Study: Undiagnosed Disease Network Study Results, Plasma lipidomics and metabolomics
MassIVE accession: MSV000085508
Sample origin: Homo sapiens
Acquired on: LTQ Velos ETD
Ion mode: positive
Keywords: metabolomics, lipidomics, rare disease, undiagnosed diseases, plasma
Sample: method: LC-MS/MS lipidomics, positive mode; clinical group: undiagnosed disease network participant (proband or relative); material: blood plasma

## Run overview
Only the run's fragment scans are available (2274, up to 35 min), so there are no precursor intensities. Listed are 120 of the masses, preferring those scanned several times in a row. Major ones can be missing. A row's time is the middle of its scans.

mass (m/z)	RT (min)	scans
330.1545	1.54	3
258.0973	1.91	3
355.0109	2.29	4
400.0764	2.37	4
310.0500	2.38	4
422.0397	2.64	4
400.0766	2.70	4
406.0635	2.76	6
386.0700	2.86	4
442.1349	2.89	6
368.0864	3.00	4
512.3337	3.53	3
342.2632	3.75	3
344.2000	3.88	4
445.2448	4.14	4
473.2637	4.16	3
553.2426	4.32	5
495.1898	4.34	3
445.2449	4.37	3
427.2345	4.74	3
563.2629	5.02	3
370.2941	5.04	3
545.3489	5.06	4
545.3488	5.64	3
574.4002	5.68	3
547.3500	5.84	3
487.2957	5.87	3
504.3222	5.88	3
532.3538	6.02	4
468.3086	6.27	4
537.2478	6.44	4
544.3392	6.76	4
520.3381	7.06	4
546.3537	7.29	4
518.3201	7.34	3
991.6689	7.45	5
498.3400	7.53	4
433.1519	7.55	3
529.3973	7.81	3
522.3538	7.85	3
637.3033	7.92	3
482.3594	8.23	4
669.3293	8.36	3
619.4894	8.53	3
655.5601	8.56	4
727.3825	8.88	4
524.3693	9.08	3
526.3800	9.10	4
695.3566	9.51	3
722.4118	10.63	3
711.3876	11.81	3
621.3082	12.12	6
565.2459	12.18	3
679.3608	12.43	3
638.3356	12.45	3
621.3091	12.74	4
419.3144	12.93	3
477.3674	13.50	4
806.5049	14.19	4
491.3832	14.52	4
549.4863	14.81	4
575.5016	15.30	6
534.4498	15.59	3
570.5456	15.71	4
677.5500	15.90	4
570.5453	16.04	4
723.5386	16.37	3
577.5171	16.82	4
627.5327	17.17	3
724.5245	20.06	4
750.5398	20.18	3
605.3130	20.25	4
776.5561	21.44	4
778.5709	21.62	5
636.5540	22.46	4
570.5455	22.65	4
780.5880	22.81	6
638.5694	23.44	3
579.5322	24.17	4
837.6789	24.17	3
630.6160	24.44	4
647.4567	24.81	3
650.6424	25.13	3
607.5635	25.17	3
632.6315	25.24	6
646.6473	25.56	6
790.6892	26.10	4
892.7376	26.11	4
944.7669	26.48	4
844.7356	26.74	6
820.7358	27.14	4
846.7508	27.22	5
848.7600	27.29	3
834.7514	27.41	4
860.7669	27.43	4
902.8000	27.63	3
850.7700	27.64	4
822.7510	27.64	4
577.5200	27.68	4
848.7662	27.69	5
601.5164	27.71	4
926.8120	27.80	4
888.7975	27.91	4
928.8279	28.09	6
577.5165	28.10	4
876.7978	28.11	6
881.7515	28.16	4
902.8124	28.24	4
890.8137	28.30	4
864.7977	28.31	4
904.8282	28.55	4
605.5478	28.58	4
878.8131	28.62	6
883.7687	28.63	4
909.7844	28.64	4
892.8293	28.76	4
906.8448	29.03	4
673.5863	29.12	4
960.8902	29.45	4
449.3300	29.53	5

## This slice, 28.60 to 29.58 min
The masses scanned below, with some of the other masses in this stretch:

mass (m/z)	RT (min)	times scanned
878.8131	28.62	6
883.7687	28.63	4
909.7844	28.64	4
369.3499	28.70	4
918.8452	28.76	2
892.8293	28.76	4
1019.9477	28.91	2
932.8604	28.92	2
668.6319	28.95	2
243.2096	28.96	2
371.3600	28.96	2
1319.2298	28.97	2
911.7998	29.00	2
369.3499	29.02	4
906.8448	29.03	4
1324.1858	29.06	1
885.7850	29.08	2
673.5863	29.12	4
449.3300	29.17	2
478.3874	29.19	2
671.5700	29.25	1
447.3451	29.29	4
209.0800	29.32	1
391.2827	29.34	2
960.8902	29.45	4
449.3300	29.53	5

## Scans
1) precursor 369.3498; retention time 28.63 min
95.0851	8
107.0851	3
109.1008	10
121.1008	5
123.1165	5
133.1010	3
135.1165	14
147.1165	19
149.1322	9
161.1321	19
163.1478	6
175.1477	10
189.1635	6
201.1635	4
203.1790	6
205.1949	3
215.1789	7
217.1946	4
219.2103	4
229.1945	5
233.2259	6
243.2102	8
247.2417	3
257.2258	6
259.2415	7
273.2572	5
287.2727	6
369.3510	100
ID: The ion is C27H45+. Likely class: Steroids and steroid derivatives.

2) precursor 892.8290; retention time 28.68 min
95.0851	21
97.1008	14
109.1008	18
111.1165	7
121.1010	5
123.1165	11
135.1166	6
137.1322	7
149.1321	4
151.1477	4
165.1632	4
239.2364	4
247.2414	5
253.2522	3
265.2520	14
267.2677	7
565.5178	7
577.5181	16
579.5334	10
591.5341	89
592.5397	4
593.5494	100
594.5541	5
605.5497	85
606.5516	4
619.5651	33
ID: Assigned product ions: 605.5497 C39H73O4+, 593.5494 C38H73O4+, 591.5341 C38H71O4+. Lipid: TG 53:1 (C56H106O6, [M+NH4]+). Only the total of carbons and double bonds is known.

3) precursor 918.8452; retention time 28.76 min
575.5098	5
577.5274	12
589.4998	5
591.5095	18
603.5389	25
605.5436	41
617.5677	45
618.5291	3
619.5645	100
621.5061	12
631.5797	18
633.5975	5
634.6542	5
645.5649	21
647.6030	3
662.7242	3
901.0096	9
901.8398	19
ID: Peaks explained: 621.5061 C38H69O6+, 619.5645 C40H75O4+, 617.5677 C37H77O6+. The ion is C58H112NO6+. Likely class: Glycerolipids.

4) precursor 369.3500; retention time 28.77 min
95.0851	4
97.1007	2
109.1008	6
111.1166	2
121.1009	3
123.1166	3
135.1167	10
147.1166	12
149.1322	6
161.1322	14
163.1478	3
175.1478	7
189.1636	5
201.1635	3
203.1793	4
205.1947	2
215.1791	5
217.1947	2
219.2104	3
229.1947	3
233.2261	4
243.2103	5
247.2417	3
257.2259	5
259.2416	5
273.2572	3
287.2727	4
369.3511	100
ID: The ion is C27H45+. Likely class: Steroids and steroid derivatives.

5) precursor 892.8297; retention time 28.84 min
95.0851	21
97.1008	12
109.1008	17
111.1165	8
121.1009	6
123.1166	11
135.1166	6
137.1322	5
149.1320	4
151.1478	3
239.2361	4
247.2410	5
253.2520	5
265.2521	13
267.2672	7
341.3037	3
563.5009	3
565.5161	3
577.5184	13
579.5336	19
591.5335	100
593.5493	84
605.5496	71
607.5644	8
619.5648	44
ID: [M+NH4]+ of TG 53:1, C56H106O6 (rule-based lipid annotation).

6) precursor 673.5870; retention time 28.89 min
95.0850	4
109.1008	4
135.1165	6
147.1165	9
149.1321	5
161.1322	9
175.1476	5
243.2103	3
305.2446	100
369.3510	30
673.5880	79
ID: Ion C45H78NaO2+, likely [M+Na]+ of C45H78O2; structure open. Likely class: Steroids and steroid derivatives.

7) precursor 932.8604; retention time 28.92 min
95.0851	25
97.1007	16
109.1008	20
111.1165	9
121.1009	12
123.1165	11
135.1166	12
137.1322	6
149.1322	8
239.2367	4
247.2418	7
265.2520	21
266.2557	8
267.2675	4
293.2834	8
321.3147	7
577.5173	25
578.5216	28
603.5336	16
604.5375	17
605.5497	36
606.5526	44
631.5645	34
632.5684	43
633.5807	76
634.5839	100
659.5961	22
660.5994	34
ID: Level 3: TG 56:2 | C59H110O6 | [M+NH4]+.

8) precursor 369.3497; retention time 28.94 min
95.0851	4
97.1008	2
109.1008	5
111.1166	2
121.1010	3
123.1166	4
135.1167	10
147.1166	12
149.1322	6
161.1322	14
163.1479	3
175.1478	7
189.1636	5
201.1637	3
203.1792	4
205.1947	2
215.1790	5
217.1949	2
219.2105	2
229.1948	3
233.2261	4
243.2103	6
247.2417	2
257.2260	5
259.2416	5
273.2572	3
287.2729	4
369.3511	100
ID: The ion is C27H45+. Likely class: Steroids and steroid derivatives.

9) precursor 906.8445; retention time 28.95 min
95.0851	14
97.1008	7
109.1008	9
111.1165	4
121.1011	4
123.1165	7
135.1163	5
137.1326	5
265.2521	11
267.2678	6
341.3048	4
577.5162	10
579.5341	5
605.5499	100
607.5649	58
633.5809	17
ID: Peaks explained: 633.5809 C41H77O4+, 607.5649 C39H75O4+, 605.5499 C39H73O4+, 577.5162 C37H69O4+, 265.2521 C18H33O+, 95.0851 C7H11+. Level 3: TG 54:1 | C57H108O6 | [M+NH4]+. Only the total of carbons and double bonds is known.

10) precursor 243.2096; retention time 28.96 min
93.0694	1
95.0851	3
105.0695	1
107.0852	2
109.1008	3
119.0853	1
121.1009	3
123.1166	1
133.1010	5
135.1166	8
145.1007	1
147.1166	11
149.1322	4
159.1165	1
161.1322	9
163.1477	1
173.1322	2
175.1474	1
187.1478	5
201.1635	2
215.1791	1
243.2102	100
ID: The ion is C18H27+.

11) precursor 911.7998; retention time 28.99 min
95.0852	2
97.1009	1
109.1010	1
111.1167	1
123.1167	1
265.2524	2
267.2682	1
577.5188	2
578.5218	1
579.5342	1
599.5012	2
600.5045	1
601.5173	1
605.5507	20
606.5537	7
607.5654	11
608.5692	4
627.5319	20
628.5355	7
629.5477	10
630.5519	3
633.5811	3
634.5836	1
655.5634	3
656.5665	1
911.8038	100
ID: Appears at about the same time as scan 9, and together they fit one molecule, C57H108O6, as [M+NH4]+ there and [M+Na]+ here. The ion is then C57H108NaO6+.

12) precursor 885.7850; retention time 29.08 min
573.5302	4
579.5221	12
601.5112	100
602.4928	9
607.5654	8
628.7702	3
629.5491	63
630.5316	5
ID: The ion is C55H106NaO6+. A better scan would help confirm this.

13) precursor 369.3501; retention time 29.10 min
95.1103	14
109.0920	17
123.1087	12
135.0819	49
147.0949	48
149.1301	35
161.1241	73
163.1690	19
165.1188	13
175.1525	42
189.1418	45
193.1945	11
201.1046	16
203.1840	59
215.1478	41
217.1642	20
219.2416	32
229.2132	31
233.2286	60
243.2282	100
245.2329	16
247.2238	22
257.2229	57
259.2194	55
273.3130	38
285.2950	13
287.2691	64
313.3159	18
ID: Tentative composition C27H45+. A better scan would help confirm this. Much of the strong signal is not assigned to this ion.

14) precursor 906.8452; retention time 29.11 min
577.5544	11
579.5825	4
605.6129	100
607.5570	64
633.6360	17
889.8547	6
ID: Tentative composition C57H112NO6+.

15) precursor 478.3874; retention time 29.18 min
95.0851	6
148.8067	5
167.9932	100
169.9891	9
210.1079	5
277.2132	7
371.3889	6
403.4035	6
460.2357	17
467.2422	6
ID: Tentative composition C29H52NO4+. A better scan would help confirm this. Much of the strong signal is not assigned to this ion.

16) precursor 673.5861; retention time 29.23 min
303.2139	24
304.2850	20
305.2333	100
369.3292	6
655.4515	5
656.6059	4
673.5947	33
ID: The ion is C45H78NaO2+. A better scan would help confirm this. Much of the strong signal is not assigned to this ion.

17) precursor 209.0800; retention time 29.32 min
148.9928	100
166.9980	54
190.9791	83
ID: The ion is C11H13O4+. A better scan would help confirm this. Much of the strong signal is not assigned to this ion.

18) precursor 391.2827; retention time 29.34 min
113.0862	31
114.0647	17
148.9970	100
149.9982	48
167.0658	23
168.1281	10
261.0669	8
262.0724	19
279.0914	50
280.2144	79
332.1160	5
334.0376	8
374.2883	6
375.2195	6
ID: Tentative composition C24H39O4+. A better scan would help confirm this. Much of the strong signal is not assigned to this ion.

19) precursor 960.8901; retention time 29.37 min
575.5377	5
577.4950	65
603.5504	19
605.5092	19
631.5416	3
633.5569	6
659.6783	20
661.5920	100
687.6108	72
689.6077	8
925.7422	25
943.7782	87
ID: The ion is C61H118NO6+. A better scan would help confirm this. Much of the strong signal is not assigned to this ion.

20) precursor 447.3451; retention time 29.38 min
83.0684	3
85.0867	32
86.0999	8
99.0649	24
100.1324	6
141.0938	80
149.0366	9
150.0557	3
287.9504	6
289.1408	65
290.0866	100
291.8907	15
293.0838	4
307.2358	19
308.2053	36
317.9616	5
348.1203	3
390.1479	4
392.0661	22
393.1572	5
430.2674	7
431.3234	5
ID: Tentative composition C28H47O4+. Much of the strong signal is not assigned to this ion.

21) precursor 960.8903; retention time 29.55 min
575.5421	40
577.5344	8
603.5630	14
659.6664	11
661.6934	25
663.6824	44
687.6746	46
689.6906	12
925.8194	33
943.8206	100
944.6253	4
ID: Tentative composition C61H118NO6+. A better scan would help confirm this.

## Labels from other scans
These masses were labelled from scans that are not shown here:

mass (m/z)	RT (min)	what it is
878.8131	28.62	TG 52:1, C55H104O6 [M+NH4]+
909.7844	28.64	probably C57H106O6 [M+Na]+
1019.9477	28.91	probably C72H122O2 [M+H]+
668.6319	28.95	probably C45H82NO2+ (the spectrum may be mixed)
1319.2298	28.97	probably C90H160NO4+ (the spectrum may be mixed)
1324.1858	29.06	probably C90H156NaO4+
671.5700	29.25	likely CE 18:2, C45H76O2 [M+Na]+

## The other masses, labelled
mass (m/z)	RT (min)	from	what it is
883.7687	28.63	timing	probably [M+Na]+ of the molecule that gives 878.8131 (TG 52:1)
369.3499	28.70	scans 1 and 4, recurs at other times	C27H45+ (perhaps background, or a peak's tail)
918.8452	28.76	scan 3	C58H112NO6+
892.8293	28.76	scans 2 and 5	TG 53:1, C56H106O6 [M+NH4]+
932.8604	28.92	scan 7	TG 56:2, C59H110O6 [M+NH4]+
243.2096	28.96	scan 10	C18H27+
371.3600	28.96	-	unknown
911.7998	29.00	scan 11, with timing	probably [M+Na]+ of the molecule that gives 906.8448 (TG 54:1)
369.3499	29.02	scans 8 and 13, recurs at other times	C27H45+ (perhaps background, or a peak's tail)
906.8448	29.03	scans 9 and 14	TG 54:1, C57H108O6 [M+NH4]+
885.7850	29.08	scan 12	probably C55H106NaO6+
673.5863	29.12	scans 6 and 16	probably C45H78O2 [M+Na]+
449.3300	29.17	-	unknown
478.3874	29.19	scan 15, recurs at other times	tentatively C29H52NO4+ (the spectrum may be mixed) (perhaps background, or a peak's tail)
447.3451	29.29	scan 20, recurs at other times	tentatively C28H47O4+ (the spectrum may be mixed) (perhaps background, or a peak's tail)
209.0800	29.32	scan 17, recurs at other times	probably C11H13O4+ (the spectrum may be mixed) (perhaps background, or a peak's tail)
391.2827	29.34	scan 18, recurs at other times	tentatively C24H39O4+ (the spectrum may be mixed) (perhaps background, or a peak's tail)
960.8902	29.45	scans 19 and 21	probably C61H118NO6+ (the spectrum may be mixed)
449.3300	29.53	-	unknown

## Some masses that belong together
- At 28.62 min, 2 masses probably come from one molecule, TG 52:1 (C55H104O6): 878.8131 [M+NH4]+ and 883.7687 [M+Na]+.
- At 29.03 min, 2 masses probably come from one molecule, TG 54:1 (C57H108O6): 906.8448 [M+NH4]+ and 911.7998 [M+Na]+.